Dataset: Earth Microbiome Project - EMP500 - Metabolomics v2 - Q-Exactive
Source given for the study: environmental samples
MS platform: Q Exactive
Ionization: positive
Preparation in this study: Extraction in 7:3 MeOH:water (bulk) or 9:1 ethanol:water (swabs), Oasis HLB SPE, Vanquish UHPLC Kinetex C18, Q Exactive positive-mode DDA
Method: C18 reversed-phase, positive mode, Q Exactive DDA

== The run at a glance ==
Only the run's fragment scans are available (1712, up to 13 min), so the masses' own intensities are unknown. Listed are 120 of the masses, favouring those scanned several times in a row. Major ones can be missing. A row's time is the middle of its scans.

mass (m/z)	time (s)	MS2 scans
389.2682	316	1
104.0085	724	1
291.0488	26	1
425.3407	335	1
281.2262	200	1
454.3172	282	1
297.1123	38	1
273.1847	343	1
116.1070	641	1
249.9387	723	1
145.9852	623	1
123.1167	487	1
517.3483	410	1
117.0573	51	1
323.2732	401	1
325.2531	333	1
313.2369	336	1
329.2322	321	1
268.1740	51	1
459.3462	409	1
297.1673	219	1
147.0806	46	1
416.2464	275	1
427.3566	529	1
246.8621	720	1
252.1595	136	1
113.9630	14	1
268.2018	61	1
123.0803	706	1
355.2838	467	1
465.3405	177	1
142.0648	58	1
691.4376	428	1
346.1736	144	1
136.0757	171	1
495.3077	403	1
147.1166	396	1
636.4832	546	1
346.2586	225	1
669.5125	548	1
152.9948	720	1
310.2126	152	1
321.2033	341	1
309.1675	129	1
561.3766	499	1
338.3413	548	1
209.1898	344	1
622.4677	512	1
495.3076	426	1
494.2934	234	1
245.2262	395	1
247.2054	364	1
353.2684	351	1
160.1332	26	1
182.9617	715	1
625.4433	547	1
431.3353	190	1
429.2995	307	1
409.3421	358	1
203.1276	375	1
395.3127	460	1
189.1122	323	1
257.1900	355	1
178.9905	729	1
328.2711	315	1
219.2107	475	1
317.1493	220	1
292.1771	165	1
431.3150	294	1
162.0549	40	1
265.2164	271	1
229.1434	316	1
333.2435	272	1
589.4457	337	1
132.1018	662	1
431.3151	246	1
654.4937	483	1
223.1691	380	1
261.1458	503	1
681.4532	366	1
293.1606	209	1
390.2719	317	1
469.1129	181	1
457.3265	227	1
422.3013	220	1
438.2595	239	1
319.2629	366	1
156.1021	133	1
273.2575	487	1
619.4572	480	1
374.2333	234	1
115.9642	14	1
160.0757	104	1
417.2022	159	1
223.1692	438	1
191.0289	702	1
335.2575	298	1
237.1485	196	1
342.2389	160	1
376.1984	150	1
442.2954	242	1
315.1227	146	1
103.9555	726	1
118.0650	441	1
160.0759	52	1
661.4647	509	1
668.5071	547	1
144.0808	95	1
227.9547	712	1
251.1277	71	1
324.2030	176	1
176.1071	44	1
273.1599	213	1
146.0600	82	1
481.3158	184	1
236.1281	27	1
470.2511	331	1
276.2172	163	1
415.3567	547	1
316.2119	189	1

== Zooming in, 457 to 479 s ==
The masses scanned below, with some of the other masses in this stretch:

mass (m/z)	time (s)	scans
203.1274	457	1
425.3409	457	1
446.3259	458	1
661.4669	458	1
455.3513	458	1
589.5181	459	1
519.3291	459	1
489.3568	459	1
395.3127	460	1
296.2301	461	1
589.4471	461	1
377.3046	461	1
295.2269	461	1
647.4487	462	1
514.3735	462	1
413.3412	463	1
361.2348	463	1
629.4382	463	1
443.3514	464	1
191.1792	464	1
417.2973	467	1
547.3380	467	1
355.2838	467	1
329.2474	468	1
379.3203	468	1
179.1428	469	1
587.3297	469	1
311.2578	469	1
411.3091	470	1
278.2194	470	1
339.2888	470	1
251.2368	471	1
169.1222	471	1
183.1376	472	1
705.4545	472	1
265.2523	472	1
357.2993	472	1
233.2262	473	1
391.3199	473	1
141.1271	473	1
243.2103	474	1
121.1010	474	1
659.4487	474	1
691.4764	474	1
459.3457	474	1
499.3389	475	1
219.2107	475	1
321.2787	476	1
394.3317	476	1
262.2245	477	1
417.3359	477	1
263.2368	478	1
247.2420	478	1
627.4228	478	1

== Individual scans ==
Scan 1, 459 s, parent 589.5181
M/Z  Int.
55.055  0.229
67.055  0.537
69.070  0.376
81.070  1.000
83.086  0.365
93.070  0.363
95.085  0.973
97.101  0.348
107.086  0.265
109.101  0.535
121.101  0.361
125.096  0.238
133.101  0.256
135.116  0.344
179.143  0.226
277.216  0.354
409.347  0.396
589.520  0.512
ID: Ion C38H69O4+, likely [M+H-H2O]+ of C38H70O5; structure open. (p = 0.83).
Peak assignments: 55.055: C4H7+; 67.055: C5H7+; 69.070: C5H9+; 81.070: C6H9+; 83.086: C6H11+; 93.070: C7H9+; 95.085: C7H11+; 97.101: C7H13+; 107.086: C8H11+; 109.101: C8H13+; 125.096: C8H13O+; 179.143: C12H19O+; 277.216: C18H29O2+; 589.520: precursor

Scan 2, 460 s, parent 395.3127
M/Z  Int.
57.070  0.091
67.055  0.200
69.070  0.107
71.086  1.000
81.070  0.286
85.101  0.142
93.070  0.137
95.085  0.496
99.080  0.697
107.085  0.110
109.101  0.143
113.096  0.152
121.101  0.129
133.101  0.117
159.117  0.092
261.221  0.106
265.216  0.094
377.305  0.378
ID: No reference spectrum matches. Ranked ion formulas (unconfirmed): C22H44NaO4+ 0.17. Low-mass fragments fit 159.117 C12H15+, 113.096 C7H13O+, 109.101 C8H13+, 107.085 C8H11+, 99.080 C6H11O+, 95.085 C7H11+, 93.070 C7H9+, 85.101 C6H13+, 81.070 C6H9+, 71.086 C5H11+, 69.070 C5H9+, 67.055 C5H7+, 57.070 C4H9+.

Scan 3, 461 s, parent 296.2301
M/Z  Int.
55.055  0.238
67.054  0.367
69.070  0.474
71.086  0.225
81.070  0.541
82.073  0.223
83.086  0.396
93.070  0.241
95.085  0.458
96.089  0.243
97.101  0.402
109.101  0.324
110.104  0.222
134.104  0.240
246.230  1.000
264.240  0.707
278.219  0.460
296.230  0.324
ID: The ion is C18H31O3+. The selected precursor is its M+1 isotope peak.

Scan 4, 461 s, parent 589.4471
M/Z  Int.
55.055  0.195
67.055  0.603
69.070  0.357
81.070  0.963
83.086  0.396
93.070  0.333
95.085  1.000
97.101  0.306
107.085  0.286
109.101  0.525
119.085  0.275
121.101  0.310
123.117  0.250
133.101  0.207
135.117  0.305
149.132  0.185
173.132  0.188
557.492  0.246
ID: Tentatively the lipid FA 18:3;O (C18H30O3, [2M+H]+). Another ion of the same compound would help confirm this. (p = 0.55).
Peak assignments: 55.055: C4H7+; 67.055: C5H7+; 69.070: C5H9+; 81.070: C6H9+; 83.086: C6H11+; 93.070: C7H9+; 95.085: C7H11+; 97.101: C7H13+; 107.085: C8H11+; 109.101: C8H13+; 119.085: C9H11+; 123.117: C9H15+; 149.132: C11H17+; 173.132: C13H17+

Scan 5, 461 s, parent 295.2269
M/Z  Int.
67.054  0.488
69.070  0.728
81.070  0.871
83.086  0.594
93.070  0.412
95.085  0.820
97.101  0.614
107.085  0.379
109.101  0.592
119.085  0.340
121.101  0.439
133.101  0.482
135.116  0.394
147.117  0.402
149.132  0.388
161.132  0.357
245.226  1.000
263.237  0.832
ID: The ion is C18H31O3+. (p = 1.00).
Peak assignments: 67.054: C5H7+; 69.070: C5H9+; 81.070: C6H9+; 83.086: C6H11+; 93.070: C7H9+; 95.085: C7H11+; 97.101: C7H13+; 107.085: C8H11+; 109.101: C8H13+; 119.085: C9H11+; 149.132: C11H17+; 161.132: C12H17+

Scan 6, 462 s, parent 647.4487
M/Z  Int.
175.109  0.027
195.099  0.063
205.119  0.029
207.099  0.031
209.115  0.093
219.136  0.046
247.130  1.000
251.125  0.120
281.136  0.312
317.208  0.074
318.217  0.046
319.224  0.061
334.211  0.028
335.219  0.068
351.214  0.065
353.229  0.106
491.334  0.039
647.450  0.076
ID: Best ion formula, uncertain: C36H64NaO8+. Another ion of the same compound would help confirm this. (p = 0.86).
Peak assignments: 195.099: C9H16NaO3+; 209.115: C10H18NaO3+; 219.136: C12H20NaO2+; 247.130: C13H20NaO3+; 251.125: C12H20NaO4+; 281.136: C13H22NaO5+; 317.208: C18H30NaO3+; 319.224: C18H32NaO3+; 335.219: C18H32NaO4+; 351.214: C18H32NaO5+; 353.229: C18H34NaO5+; 647.450: precursor

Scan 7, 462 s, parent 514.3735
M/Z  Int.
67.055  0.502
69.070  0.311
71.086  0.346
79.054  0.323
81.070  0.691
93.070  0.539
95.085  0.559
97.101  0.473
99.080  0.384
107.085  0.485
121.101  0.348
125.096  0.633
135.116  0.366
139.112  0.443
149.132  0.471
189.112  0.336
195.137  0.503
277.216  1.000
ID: Best ion formula, uncertain: C28H52NO7+. (p = 0.81).
Peak assignments: 67.055: C5H7+; 69.070: C5H9+; 71.086: C5H11+; 79.054: C6H7+; 81.070: C6H9+; 93.070: C7H9+; 95.085: C7H11+; 97.101: C7H13+; 99.080: C6H11O+; 107.085: C8H11+; 125.096: C8H13O+; 139.112: C9H15O+; 149.132: C11H17+; 189.112: C9H17O4+; 195.137: C12H19O2+; 277.216: C18H29O2+

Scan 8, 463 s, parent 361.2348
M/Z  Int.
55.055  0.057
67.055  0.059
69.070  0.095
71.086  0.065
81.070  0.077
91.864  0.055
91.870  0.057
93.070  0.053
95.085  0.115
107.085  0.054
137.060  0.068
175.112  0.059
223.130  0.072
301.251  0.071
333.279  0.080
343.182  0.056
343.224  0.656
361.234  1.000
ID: Ion C20H34NaO4+, likely [M+Na]+ of C20H34O4; structure open. (p = 0.72).
Peak assignments: 55.055: C4H7+; 67.055: C5H7+; 69.070: C5H9+; 71.086: C5H11+; 81.070: C6H9+; 93.070: C7H9+; 95.085: C7H11+; 107.085: C8H11+; 137.060: C8H9O2+; 175.112: C12H15O+; 223.130: C11H20NaO3+; 343.224: C20H32NaO3+ (loss of H2O); 361.234: precursor

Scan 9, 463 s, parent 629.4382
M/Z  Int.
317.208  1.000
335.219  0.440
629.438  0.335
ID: Ion C36H62NaO7+, likely [M+Na]+ of C36H62O7; structure open. (p = 0.88). Class: Fatty Acyls.
Peak assignments: 317.208: C18H30NaO3+; 335.219: C18H32NaO4+; 629.438: precursor

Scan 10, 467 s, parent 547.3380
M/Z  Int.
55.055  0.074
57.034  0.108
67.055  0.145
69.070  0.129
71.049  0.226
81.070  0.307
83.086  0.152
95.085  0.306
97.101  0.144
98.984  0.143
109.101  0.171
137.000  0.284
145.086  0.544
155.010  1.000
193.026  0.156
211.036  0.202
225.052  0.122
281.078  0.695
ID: Best ion formula, uncertain: C28H52O8P+. (p = 0.87). Class: Glycerophospholipids.
Peak assignments: 55.055: C4H7+; 57.034: C3H5O+; 67.055: C5H7+; 69.070: C5H9+; 71.049: C4H7O+; 81.070: C6H9+; 83.086: C6H11+; 95.085: C7H11+; 97.101: C7H13+; 98.984: H4O4P+; 109.101: C8H13+; 137.000: C3H6O4P+; 145.086: C7H13O3+; 155.010: C3H8O5P+; 193.026: C6H10O5P+; 211.036: C6H12O6P+; 225.052: C7H14O6P+; 281.078: C10H18O7P+

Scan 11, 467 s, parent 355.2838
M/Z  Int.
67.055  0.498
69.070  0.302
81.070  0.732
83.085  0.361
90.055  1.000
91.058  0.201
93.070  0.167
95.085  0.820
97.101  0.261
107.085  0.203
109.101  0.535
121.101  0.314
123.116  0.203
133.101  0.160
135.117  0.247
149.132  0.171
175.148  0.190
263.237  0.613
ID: The ion is C21H39O4+. (p = 0.97).
Peak assignments: 67.055: C5H7+; 69.070: C5H9+; 81.070: C6H9+; 83.085: C6H11+; 93.070: C7H9+; 95.085: C7H11+; 97.101: C7H13+; 107.085: C8H11+; 109.101: C8H13+; 123.116: C9H15+; 149.132: C11H17+; 175.148: C13H19+; 263.237: C18H31O+ (loss of C3H8O3)

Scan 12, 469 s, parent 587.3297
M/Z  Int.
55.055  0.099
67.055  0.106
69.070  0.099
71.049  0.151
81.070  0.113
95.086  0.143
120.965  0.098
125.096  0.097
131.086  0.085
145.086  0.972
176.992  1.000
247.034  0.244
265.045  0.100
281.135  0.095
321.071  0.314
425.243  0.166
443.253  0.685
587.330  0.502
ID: Best ion formula, uncertain: C28H53NaO9P+.
Peak assignments: 55.055: C4H7+; 67.055: C5H7+; 69.070: C5H9+; 71.049: C4H7O+; 81.070: C6H9+; 95.086: C7H11+; 125.096: C8H13O+; 131.086: C10H11+; 145.086: C7H13O3+; 176.992: C3H7NaO5P+; 247.034: C7H13NaO6P+; 265.045: C7H15NaO7P+; 281.135: C13H22NaO5+; 425.243: C21H39NaO5P+; 443.253: C21H41NaO6P+; 587.330: precursor

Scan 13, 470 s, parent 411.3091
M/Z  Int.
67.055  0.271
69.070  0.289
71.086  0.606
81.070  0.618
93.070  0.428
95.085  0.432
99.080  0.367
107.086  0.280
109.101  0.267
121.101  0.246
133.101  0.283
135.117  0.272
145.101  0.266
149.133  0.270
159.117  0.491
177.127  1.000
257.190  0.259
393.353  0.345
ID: Ion C24H43O5+, likely [M+H]+ of C24H42O5; structure open. This scan alone may not settle the call. (p = 0.75).
Peak assignments: 67.055: C5H7+; 69.070: C5H9+; 71.086: C5H11+; 81.070: C6H9+; 93.070: C7H9+; 95.085: C7H11+; 99.080: C6H11O+; 107.086: C8H11+; 109.101: C8H13+; 145.101: C11H13+; 149.133: C11H17+; 159.117: C12H15+; 177.127: C12H17O+

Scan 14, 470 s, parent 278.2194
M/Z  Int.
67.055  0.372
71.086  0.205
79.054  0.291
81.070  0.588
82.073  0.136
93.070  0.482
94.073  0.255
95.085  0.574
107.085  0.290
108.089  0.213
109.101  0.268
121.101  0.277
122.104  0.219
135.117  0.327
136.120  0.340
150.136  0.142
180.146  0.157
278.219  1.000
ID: The ion is C18H29O2+. (p = 0.98) Class: Fatty Acyls. The selected precursor is its M+1 isotope peak.

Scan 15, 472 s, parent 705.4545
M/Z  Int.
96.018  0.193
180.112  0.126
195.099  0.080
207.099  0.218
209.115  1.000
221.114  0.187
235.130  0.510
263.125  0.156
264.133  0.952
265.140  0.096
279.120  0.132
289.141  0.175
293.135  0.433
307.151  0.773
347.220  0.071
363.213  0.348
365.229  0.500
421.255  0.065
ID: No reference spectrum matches. Ranked ion formulas (unconfirmed): C38H66NaO10+ 0.15.

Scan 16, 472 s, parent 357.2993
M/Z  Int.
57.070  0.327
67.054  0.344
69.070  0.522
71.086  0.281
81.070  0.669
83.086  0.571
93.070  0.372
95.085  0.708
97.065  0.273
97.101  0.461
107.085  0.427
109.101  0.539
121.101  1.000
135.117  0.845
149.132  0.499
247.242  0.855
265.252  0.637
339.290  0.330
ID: Lipid MG 18:1 (C21H40O4, [M+H]+); chains and positions are not fixed. (p = 0.97).
Peak assignments: 57.070: C4H9+; 67.054: C5H7+; 69.070: C5H9+; 71.086: C5H11+; 81.070: C6H9+; 83.086: C6H11+; 93.070: C7H9+; 95.085: C7H11+; 97.065: C6H9O+; 97.101: C7H13+; 107.085: C8H11+; 109.101: C8H13+; 149.132: C11H17+; 247.242: C18H31+; 265.252: C18H33O+ (loss of C3H8O3)

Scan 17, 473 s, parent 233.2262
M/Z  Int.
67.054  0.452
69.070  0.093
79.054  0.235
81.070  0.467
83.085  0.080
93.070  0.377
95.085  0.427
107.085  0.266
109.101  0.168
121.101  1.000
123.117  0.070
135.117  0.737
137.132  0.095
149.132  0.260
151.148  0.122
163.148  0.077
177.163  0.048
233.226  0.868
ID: The ion is C17H29+. (p = 1.00).
Peak assignments: 67.054: C5H7+; 69.070: C5H9+; 79.054: C6H7+; 81.070: C6H9+; 83.085: C6H11+; 93.070: C7H9+; 95.085: C7H11+; 107.085: C8H11+; 109.101: C8H13+; 123.117: C9H15+; 137.132: C10H17+ (loss of C7H12); 149.132: C11H17+ (loss of C6H12); 151.148: C11H19+ (loss of C6H10); 163.148: C12H19+ (loss of C5H10); 177.163: C13H21+ (loss of C4H8); 233.226: precursor

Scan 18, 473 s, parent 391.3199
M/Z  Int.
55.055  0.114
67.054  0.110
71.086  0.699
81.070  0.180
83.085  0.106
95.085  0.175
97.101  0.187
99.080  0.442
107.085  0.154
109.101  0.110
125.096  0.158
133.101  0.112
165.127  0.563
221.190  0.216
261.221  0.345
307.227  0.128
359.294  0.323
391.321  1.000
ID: Best ion formula, uncertain: C25H43O3+. (p = 0.69).
Peak assignments: 55.055: C4H7+; 67.054: C5H7+; 71.086: C5H11+; 81.070: C6H9+; 83.085: C6H11+; 95.085: C7H11+; 97.101: C7H13+; 99.080: C6H11O+; 107.085: C8H11+; 109.101: C8H13+; 125.096: C8H13O+; 165.127: C11H17O+; 221.190: C15H25O+; 261.221: C18H29O+; 307.227: C19H31O3+ (loss of C6H12); 359.294: C24H39O2+ (loss of CH4O); 391.321: precursor

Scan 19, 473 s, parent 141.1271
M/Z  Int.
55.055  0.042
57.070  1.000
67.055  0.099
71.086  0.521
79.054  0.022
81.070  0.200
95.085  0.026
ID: The ion is C9H17O+. (p = 1.00).
Peak assignments: 55.055: C4H7+ (loss of C5H10O); 57.070: C4H9+ (loss of C5H8O); 67.055: C5H7+ (loss of C4H10O); 71.086: C5H11+ (loss of C4H6O); 81.070: C6H9+ (loss of C3H8O)

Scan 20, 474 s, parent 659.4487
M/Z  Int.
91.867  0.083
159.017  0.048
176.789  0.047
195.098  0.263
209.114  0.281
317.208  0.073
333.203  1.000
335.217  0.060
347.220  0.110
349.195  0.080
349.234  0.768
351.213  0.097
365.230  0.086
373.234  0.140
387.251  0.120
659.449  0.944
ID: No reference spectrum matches. Ranked ion formulas (unconfirmed): C37H64NaO8+ 0.60. Top candidate: [M+Na]+ of C37H64O8. Under C37H64NaO8+: fragments: 387.251 C22H36NaO4+, 373.234 C21H34NaO4+, 365.230 C19H34NaO5+, 351.213 C18H32NaO5+, 349.234 C19H34NaO4+, 347.220 C19H32NaO4+, 333.203 C18H30NaO4+, 317.208 C18H30NaO3+, 209.114 C10H18NaO3+, 195.098 C9H16NaO3+.

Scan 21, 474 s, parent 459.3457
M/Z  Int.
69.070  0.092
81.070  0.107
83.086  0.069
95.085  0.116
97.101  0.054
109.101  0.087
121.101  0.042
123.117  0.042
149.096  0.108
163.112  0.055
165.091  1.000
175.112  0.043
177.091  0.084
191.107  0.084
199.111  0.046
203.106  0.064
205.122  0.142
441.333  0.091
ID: The ion is C29H47O4+. (p = 1.00).
Peak assignments: 69.070: C5H9+; 81.070: C6H9+; 83.086: C6H11+; 95.085: C7H11+; 97.101: C7H13+; 109.101: C8H13+; 123.117: C9H15+; 149.096: C10H13O+; 163.112: C11H15O+; 165.091: C10H13O2+; 175.112: C12H15O+; 177.091: C11H13O2+; 191.107: C12H15O2+; 199.111: C14H15O+; 203.106: C13H15O2+; 205.122: C13H17O2+

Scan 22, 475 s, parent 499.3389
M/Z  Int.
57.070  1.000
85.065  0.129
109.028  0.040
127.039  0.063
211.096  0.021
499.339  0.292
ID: Best ion formula, uncertain: C29H48NaO5+. Another ion of the same compound would help confirm this. (p = 0.62).
Peak assignments: 57.070: C4H9+; 85.065: C5H9O+; 127.039: C6H7O3+; 499.339: precursor

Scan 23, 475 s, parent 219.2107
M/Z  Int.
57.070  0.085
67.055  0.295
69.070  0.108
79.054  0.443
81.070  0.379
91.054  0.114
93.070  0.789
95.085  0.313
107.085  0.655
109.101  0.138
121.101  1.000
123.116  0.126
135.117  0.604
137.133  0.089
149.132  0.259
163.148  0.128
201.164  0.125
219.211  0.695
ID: The ion is C16H27+. (p = 1.00).
Peak assignments: 57.070: C4H9+; 67.055: C5H7+; 69.070: C5H9+; 79.054: C6H7+; 81.070: C6H9+; 91.054: C7H7+; 93.070: C7H9+; 95.085: C7H11+; 107.085: C8H11+; 109.101: C8H13+; 123.116: C9H15+ (loss of C7H12); 137.133: C10H17+ (loss of C6H10); 149.132: C11H17+ (loss of C5H10); 163.148: C12H19+ (loss of C4H8); 219.211: precursor

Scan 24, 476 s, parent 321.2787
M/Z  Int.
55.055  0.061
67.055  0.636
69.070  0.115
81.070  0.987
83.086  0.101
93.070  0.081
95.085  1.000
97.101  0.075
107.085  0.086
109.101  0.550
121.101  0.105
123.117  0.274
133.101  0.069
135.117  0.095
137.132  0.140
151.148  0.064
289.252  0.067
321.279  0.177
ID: Appears at about the same time as scan 16, and the two masses fit one molecule, C21H40O4, as [M+H]+ there and [M+H-2H2O]+ here. So this ion is probably C21H37O2+.
Peak assignments: 55.055: C4H7+; 67.055: C5H7+; 69.070: C5H9+; 81.070: C6H9+; 83.086: C6H11+; 93.070: C7H9+; 95.085: C7H11+; 97.101: C7H13+; 107.085: C8H11+; 109.101: C8H13+; 123.117: C9H15+; 137.132: C10H17+; 151.148: C11H19+; 289.252: C20H33O+ (loss of CH4O); 321.279: precursor

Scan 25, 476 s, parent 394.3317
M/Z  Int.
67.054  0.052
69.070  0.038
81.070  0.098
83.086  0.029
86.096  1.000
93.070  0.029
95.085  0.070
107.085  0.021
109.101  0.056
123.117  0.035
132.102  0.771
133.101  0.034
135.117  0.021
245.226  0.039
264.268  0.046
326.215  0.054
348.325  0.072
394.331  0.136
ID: Tentatively the lipid FA 18:2 amide of leucine (C24H43NO3, [M+H]+). (p = 0.63).
Peak assignments: 67.054: C5H7+; 81.070: C6H9+; 86.096: C5H12N+; 95.085: C7H11+; 109.101: C8H13+; 132.102: C6H14NO2+; 264.268: C18H34N+; 348.325: C23H42NO+ (loss of CH2O2); 394.331: precursor

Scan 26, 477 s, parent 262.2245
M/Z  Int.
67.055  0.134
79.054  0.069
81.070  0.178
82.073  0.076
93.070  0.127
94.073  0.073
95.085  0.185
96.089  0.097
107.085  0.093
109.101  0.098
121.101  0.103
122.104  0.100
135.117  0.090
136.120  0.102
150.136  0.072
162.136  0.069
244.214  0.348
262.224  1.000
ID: Best ion formula, uncertain: C18H29O+. The selected precursor is its M+1 isotope peak.

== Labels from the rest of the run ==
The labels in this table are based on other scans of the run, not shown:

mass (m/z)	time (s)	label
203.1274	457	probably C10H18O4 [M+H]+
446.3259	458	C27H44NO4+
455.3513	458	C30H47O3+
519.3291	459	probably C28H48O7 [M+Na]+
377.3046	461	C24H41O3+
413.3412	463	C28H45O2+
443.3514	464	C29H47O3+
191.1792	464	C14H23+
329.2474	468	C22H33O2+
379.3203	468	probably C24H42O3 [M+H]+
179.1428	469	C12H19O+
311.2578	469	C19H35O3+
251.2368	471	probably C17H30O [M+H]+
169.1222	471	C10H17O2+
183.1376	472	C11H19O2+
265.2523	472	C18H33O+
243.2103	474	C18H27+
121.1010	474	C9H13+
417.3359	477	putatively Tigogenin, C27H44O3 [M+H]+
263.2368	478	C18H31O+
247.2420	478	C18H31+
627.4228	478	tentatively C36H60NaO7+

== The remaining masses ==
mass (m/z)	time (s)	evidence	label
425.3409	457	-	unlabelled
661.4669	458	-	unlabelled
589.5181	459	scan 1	probably C38H70O5 [M+H-H2O]+
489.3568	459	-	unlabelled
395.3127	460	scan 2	unlabelled
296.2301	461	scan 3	perhaps an isotope peak of C18H31O3+
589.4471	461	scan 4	tentatively FA 18:3;O, C18H30O3 [2M+H]+
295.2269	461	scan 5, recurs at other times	C18H31O3+ (perhaps background, or a peak's tail)
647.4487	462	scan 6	tentatively C36H64NaO8+
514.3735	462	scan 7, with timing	probably [M+NH4]+ of the molecule that gives 519.3291 (C28H48O7)
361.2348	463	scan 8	probably C20H34O4 [M+Na]+
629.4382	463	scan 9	probably C36H62O7 [M+Na]+
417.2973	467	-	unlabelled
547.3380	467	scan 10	tentatively C28H52O8P+
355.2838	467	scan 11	C21H39O4+
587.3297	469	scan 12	tentatively C28H53NaO9P+
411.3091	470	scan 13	probably C24H42O5 [M+H]+
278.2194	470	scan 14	perhaps an isotope peak of C18H29O2+
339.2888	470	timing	probably [M+H-H2O]+ of the molecule that gives 357.2993 (MG 18:1)
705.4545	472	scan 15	unlabelled
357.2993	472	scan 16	MG 18:1, C21H40O4 [M+H]+
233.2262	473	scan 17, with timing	probably [M+H-H2O]+ of the molecule that gives 251.2368 (C17H30O)
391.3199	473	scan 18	tentatively C25H43O3+
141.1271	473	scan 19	C9H17O+
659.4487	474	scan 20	unlabelled
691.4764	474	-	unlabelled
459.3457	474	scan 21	C29H47O4+
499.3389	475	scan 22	tentatively C29H48NaO5+
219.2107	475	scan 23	C16H27+
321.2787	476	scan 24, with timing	probably [M+H-2H2O]+ of the molecule that gives 357.2993 (MG 18:1)
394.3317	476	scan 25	tentatively FA 18:2 amide of leucine, C24H43NO3 [M+H]+
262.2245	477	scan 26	perhaps an isotope peak of C18H29O+

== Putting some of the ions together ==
- At 459 s, 2 masses probably come from one molecule, C28H48O7: 519.3291 [M+Na]+ and 514.3735 [M+NH4]+.
- At 471 s, 2 masses probably come from one molecule, C17H30O: 251.2368 [M+H]+ and 233.2262 [M+H-H2O]+.
- At 472 s, 3 masses probably come from one molecule, MG 18:1 (C21H40O4): 357.2993 [M+H]+, 339.2888 [M+H-H2O]+ and 321.2787 [M+H-2H2O]+.